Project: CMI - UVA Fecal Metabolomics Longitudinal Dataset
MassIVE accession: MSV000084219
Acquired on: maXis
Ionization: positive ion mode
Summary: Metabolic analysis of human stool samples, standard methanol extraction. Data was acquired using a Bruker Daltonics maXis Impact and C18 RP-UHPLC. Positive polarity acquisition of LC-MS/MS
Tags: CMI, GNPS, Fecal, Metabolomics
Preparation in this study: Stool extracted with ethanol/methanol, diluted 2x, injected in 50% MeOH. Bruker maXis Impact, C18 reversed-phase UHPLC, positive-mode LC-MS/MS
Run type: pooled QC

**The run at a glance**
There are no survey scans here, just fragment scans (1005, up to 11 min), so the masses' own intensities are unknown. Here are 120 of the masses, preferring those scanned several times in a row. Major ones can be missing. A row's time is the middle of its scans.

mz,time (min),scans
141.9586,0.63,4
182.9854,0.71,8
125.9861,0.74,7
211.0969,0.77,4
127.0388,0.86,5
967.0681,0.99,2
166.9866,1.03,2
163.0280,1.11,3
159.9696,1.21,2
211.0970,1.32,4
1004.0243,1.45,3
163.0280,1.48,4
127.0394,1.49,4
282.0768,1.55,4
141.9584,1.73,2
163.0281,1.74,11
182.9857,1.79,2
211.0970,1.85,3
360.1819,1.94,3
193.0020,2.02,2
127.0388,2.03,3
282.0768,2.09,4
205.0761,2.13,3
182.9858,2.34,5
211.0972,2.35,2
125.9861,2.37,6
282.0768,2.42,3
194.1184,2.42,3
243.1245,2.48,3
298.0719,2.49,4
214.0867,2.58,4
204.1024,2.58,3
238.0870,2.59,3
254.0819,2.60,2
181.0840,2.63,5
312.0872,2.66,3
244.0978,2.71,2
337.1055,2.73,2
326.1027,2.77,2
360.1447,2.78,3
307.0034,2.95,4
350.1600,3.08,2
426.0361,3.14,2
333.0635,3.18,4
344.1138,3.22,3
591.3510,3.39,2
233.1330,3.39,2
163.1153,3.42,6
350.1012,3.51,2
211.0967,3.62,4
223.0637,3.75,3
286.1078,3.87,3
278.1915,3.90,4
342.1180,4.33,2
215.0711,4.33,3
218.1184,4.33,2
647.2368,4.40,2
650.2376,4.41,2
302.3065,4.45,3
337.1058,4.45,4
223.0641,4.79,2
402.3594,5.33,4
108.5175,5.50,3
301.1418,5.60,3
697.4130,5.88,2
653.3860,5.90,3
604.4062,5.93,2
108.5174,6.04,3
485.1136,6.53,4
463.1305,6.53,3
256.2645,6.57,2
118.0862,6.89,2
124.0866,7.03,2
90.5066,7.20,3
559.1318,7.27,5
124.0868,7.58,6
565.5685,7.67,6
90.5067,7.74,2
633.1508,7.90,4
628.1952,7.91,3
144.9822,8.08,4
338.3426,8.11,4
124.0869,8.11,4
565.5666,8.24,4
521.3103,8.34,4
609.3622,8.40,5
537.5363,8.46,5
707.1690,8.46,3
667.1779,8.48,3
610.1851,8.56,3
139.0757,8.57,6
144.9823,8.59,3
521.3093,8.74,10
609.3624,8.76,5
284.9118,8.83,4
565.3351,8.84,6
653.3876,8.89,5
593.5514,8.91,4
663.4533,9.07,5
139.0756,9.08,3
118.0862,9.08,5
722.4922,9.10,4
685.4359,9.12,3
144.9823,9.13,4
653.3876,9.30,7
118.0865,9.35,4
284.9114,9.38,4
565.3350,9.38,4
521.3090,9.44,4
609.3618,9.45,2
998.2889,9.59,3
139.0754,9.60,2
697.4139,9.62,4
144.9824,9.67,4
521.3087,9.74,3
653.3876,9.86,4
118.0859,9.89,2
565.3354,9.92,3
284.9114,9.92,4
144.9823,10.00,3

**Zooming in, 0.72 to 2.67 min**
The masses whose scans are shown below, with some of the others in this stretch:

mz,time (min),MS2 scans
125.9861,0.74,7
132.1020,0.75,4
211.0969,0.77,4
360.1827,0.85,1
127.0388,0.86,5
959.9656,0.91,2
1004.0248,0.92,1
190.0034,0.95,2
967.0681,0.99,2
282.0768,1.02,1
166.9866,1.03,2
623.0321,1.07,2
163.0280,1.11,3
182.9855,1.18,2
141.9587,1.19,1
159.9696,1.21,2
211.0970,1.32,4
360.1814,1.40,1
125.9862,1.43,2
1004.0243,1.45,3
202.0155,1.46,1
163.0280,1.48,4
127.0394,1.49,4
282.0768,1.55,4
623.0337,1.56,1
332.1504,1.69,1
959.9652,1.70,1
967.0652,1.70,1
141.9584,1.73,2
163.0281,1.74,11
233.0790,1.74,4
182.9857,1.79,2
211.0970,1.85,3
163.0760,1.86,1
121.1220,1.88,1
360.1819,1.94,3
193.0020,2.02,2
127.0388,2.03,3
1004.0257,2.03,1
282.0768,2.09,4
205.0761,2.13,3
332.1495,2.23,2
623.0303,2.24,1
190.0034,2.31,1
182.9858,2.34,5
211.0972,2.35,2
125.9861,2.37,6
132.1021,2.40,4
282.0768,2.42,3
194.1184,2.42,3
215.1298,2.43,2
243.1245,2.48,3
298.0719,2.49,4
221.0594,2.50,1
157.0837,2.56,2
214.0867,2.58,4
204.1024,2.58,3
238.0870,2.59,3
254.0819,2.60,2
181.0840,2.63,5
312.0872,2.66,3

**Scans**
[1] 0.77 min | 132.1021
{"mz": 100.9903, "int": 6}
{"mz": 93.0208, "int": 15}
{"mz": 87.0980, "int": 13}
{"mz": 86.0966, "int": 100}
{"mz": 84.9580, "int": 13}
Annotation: Likely formula C6H13NO2 ([M+H]+, ion C6H14NO2+). Confidence 0.95. Likely class: Carboxylic acids and derivatives.
Structure candidates for C6H13NO2 [M+H]+, most likely first: Leucine, CC(C)CC(N)C(=O)O 26%; Isoleucine, CCC(C)C(N)C(=O)O 4%; none of these 70%

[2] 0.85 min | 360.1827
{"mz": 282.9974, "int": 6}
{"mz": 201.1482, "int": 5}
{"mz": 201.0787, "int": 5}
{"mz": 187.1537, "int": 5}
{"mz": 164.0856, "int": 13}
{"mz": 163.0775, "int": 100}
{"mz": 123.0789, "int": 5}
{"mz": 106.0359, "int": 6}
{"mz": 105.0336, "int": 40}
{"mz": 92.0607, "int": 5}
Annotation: Ion formula C20H26NO5+; adduct and structure open. This scan alone may not settle the call. Much of the strong signal is not assigned to this ion.

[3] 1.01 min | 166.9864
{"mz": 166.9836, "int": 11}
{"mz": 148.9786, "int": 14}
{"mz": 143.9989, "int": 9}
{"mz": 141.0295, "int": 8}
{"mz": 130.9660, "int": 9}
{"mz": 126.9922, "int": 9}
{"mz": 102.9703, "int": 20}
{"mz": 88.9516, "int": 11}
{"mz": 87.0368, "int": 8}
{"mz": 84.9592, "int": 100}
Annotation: Reads as inorganic or metal-containing ion. Confidence 0.80.

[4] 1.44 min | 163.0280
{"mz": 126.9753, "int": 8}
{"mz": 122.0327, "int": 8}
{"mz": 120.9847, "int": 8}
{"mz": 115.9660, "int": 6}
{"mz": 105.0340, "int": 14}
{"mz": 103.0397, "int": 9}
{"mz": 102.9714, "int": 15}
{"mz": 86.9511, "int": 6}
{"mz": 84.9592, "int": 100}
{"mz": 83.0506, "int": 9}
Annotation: Reads as inorganic or metal-containing ion. Confidence 0.80.

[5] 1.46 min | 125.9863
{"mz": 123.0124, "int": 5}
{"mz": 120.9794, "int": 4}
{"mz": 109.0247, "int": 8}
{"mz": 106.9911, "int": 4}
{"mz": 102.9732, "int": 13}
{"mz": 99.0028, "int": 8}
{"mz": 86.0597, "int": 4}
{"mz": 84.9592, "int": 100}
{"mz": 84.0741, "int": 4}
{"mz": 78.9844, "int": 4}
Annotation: Reads as inorganic or metal-containing ion. This scan alone may not settle the call. Confidence 0.71.

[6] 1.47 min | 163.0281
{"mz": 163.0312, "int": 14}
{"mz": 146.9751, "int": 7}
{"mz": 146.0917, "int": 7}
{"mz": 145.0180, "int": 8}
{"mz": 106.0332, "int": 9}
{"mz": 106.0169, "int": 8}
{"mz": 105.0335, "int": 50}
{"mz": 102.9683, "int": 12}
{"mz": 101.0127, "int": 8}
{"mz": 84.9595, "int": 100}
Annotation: Reads as inorganic or metal-containing ion. Confidence 0.80.

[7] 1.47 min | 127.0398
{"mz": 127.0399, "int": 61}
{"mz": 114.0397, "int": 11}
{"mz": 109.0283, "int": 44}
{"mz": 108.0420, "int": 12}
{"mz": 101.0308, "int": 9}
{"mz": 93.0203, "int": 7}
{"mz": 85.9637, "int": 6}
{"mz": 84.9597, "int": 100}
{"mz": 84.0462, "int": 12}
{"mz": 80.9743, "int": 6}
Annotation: Tentative composition C6H7O3+. This scan alone may not settle the call. Much of the strong signal is not assigned to this ion.

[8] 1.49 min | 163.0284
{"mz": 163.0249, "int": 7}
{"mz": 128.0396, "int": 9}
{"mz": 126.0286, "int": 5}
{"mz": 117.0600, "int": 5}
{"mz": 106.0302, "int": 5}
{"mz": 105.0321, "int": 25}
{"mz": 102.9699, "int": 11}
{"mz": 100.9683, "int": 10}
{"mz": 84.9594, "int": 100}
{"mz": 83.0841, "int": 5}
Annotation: Reads as inorganic or metal-containing ion. Confidence 0.80.

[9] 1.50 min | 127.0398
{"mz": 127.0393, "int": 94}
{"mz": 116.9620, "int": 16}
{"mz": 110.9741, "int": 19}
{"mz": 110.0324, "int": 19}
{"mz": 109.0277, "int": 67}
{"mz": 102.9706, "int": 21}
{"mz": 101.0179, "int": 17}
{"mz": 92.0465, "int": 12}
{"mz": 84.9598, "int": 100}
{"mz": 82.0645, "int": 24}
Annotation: Tentative composition C6H7O3+. Much of the strong signal is not assigned to this ion.

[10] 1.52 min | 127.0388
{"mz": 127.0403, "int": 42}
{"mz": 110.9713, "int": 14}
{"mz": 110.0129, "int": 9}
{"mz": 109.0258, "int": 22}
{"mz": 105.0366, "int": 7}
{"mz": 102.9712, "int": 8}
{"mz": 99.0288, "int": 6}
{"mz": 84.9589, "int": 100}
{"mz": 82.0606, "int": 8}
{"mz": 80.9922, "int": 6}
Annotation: Tentative composition C6H7O3+. Much of the strong signal is not assigned to this ion.

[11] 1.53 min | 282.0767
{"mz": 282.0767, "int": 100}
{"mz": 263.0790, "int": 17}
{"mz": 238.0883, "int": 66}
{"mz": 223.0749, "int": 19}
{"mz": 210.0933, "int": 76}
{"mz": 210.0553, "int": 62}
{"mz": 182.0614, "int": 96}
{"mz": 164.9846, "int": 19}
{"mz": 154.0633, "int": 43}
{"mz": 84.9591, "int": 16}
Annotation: Tentative composition C16H12NO4+. This scan alone may not settle the call.

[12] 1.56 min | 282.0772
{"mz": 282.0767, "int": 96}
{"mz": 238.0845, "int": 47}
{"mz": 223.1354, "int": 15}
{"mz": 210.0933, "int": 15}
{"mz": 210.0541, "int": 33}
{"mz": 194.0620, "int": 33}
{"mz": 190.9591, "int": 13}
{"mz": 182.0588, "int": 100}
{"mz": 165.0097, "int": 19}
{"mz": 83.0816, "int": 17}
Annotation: Tentative composition C16H12NO4+. This scan alone may not settle the call.

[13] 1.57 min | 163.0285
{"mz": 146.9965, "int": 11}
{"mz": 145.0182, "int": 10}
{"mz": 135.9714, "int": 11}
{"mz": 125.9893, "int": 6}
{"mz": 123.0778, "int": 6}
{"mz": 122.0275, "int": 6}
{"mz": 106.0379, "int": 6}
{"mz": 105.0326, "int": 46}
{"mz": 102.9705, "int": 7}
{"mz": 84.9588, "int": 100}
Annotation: Reads as inorganic or metal-containing ion. Confidence 0.80.

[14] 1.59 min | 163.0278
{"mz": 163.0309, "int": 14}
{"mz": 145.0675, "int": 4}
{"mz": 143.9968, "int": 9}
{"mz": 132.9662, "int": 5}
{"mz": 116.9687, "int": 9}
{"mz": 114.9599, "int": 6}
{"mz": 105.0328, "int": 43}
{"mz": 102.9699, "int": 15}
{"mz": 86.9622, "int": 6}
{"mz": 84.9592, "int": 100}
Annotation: Reads as inorganic or metal-containing ion. Confidence 0.80.

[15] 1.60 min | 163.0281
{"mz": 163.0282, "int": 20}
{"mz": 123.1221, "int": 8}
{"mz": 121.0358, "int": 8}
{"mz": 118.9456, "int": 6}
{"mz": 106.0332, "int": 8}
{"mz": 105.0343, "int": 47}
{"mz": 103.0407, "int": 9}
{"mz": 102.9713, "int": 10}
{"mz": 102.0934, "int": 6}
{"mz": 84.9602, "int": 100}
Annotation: Reads as inorganic or metal-containing ion. Confidence 0.80.

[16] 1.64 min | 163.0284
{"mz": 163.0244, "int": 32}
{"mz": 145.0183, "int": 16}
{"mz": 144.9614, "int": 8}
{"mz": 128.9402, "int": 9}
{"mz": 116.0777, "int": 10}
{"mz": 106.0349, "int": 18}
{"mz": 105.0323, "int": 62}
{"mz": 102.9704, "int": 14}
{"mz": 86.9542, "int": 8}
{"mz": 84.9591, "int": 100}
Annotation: Reads as inorganic or metal-containing ion. Confidence 0.80.

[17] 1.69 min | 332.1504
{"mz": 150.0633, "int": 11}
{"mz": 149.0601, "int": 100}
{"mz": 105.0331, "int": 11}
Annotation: [M+NH4]+ of C18H18O5: Diethylene glycol dibenzoate, O=C(OCCOCCOC(=O)c1ccccc1)c1ccccc1. Confidence 0.97. Likely class: Benzene and substituted derivatives.
Structure candidates for C18H18O5 [M+NH4]+, most likely first: Diethylene glycol dibenzoate, O=C(OCCOCCOC(=O)c1ccccc1)c1ccccc1 97%; none of these 3%

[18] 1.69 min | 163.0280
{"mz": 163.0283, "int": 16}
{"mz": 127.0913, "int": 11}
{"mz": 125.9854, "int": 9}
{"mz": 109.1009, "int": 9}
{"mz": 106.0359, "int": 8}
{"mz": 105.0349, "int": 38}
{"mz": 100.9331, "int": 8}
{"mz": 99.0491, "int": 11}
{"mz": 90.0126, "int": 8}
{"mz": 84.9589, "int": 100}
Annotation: Reads as inorganic or metal-containing ion. Confidence 0.80.

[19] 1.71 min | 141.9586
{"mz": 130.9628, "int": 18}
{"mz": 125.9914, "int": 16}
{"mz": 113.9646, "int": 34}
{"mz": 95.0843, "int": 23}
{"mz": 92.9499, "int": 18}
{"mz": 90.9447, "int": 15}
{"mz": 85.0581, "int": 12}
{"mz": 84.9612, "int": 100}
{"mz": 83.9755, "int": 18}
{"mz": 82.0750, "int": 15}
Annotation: Tentative composition C4NO3S+. This ion alone may not settle the call. Much of the strong signal is not assigned to this ion.

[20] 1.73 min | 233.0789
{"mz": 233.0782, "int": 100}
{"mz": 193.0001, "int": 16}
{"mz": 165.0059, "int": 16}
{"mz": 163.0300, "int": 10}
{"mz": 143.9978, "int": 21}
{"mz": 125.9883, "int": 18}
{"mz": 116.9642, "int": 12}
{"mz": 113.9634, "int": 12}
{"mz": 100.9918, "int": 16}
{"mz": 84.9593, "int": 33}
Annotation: Ion formula C11H14NaO4+; adduct and structure open. This ion alone may not settle the call. Much of the strong signal is not assigned to this ion.

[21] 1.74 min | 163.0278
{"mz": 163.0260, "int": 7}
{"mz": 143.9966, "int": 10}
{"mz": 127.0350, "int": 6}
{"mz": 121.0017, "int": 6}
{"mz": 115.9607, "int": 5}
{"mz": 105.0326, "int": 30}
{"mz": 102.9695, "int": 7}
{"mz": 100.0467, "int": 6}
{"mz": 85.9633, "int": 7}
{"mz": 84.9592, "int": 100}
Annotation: Reads as inorganic or metal-containing ion. Confidence 0.80.

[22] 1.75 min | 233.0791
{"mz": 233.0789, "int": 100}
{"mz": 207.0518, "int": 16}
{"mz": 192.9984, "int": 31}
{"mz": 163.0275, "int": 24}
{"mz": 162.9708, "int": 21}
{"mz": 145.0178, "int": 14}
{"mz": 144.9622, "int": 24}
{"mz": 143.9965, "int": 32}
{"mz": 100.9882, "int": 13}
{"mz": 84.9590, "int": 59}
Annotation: Ion formula C11H14NaO4+; adduct and structure open. This ion alone may not settle the call. Much of the strong signal is not assigned to this ion.

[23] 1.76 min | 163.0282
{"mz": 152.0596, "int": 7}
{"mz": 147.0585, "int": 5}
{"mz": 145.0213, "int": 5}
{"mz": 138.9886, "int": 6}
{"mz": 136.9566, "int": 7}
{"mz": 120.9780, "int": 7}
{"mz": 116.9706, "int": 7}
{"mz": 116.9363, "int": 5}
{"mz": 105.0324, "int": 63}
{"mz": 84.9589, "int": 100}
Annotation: Reads as inorganic or metal-containing ion. Confidence 0.80.

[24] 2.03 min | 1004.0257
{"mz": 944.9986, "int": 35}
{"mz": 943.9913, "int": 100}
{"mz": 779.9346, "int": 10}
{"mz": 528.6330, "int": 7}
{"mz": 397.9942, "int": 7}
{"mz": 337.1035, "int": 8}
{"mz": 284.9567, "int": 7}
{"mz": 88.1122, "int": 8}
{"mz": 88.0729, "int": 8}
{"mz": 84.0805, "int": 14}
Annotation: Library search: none. Formula: undetermined. Small ions: 88.1122 C5H14N+, 84.0805 C5H10N+.

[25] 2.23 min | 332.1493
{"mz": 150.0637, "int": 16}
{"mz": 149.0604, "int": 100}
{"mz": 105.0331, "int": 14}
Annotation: [M+NH4]+ of C18H18O5: Diethylene glycol dibenzoate, O=C(OCCOCCOC(=O)c1ccccc1)c1ccccc1. Confidence 0.97. Likely class: Benzene and substituted derivatives.
Structure candidates for C18H18O5 [M+NH4]+, most likely first: Diethylene glycol dibenzoate, O=C(OCCOCCOC(=O)c1ccccc1)c1ccccc1 97%; none of these 3%

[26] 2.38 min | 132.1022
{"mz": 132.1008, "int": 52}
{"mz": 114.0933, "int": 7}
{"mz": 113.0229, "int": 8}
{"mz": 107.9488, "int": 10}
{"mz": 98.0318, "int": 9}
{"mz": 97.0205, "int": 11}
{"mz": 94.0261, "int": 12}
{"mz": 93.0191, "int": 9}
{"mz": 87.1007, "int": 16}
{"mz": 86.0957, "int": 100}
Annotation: Likely formula C6H13NO2 ([M+H]+, ion C6H14NO2+). Confidence 0.99. Likely class: Carboxylic acids and derivatives.
Structure candidates for C6H13NO2 [M+H]+, most likely first: Isoleucine, CCC(C)C(N)C(=O)O 15%; Leucine, CC(C)CC(N)C(=O)O 4%; none of these 81%

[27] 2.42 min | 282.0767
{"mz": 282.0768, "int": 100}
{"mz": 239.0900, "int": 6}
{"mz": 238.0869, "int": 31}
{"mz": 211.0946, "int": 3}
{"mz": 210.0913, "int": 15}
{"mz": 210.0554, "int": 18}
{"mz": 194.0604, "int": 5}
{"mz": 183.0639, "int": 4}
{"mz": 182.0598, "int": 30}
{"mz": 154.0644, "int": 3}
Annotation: Likely formula C16H11NO4 ([M+H]+, ion C16H12NO4+). Confidence 0.75.

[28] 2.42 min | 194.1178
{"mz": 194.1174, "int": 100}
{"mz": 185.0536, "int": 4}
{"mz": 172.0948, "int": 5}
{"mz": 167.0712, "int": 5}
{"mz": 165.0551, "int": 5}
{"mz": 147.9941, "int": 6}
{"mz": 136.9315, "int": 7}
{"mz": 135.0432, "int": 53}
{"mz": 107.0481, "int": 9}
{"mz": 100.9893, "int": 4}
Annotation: Ion formula C11H16NO2+; adduct and structure open. Confidence 0.91.

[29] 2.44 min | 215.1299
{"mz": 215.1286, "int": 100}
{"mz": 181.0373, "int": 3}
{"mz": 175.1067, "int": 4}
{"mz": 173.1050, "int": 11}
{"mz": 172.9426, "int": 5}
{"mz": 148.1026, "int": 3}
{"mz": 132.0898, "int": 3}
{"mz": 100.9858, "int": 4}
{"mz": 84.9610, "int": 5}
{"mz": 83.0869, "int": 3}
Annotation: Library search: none. Formula: undetermined. Precursor loses C5H8O4 to 83.0869.

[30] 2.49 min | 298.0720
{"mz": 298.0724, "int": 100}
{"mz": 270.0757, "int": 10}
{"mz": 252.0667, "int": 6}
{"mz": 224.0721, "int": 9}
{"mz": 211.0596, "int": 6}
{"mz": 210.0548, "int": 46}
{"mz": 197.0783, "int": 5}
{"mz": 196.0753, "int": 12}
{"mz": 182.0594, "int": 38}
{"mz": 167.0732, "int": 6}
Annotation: Ion formula C16H12NO5+; adduct and structure open. Confidence 1.00.

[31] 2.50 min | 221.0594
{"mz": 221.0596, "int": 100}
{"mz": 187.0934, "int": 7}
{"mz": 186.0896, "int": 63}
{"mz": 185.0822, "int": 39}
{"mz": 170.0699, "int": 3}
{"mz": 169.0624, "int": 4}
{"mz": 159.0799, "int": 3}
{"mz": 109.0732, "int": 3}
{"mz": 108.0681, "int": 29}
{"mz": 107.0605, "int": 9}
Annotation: Likely formula C10H9ClN4 ([M+H]+, ion C10H10ClN4+). Confidence 0.96.
Structure candidates for C10H9ClN4 [M+H]+, most likely first: 4-N-(6-chloropyridazin-3-yl)benzene-1,4-diamine, Nc1ccc(Nc2ccc(Cl)nn2)cc1 29%; 4-N-(5-chloropyrimidin-2-yl)benzene-1,4-diamine, Nc1ccc(Nc2ncc(Cl)cn2)cc1 4%; Nc1ccc(Nc2nccc(Cl)n2)cc1 (in silico) 3%; none of these 64%

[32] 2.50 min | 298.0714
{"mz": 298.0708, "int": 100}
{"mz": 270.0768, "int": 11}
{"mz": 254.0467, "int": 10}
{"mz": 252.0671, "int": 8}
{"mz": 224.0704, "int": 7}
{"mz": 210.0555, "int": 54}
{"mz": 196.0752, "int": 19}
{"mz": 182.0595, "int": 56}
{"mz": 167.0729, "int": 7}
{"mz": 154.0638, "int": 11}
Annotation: Likely formula C16H11NO5 ([M+H]+, ion C16H12NO5+). Confidence 0.71.

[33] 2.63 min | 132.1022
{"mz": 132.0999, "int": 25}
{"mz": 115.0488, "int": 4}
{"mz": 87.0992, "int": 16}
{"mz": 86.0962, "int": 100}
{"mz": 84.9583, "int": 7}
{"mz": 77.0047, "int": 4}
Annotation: [M+H]+ of C6H13NO2; a weak lead is Leucine, CC(C)CC(N)C(=O)O or something close to it. Confidence 0.60. Likely class: Carboxylic acids and derivatives.

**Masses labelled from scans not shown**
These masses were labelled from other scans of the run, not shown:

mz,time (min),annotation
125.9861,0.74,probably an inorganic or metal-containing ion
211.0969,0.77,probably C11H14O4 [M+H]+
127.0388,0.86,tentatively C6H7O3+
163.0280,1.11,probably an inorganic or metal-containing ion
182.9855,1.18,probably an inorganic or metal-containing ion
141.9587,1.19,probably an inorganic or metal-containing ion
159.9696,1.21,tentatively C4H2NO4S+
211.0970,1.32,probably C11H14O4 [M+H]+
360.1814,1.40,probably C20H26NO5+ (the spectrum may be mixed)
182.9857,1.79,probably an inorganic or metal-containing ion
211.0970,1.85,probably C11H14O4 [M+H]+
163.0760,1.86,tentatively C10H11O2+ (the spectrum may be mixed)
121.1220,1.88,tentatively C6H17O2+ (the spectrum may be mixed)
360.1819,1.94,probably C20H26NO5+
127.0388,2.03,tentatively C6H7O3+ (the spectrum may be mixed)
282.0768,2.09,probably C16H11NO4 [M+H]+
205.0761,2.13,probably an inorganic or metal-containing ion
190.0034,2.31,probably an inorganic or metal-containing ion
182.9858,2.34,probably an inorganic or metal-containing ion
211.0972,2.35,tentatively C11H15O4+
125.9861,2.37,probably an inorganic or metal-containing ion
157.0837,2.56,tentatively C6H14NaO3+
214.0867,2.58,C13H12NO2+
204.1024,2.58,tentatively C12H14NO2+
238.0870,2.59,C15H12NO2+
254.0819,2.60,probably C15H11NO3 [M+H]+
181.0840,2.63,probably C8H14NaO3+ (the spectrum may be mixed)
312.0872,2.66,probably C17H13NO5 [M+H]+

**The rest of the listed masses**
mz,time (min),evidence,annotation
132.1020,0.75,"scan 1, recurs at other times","probably C6H13NO2 [M+H]+ (perhaps background, or a peak's tail)"
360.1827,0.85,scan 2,probably C20H26NO5+ (the spectrum may be mixed)
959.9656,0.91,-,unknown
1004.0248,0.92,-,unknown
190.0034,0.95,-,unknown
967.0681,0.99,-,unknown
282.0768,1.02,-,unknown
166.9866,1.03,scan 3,probably an inorganic or metal-containing ion
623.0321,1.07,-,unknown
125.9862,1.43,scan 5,probably an inorganic or metal-containing ion
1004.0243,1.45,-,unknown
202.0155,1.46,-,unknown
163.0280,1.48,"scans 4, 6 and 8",probably an inorganic or metal-containing ion
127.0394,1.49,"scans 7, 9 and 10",tentatively C6H7O3+ (the spectrum may be mixed)
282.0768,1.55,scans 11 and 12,tentatively C16H12NO4+
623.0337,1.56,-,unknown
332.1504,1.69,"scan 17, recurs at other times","Diethylene glycol dibenzoate, C18H18O5 [M+NH4]+, usually a lab contaminant (perhaps background, or a peak's tail)"
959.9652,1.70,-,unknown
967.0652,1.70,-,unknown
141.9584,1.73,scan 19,tentatively C4NO3S+ (the spectrum may be mixed)
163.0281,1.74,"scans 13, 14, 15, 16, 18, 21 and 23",probably an inorganic or metal-containing ion
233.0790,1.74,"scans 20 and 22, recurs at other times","probably C11H14NaO4+ (the spectrum may be mixed) (perhaps background, or a peak's tail)"
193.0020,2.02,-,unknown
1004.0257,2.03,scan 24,unknown
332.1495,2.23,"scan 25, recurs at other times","Diethylene glycol dibenzoate, C18H18O5 [M+NH4]+, usually a lab contaminant (perhaps background, or a peak's tail)"
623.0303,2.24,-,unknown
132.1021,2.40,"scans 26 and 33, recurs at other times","tentatively Leucine or an isomer, C6H13NO2 [M+H]+ (perhaps background, or a peak's tail)"
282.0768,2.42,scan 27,probably C16H11NO4 [M+H]+
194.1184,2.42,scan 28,C11H16NO2+
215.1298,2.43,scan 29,unknown
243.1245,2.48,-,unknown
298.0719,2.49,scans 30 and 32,probably C16H11NO5 [M+H]+
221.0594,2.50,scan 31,probably C10H9ClN4 [M+H]+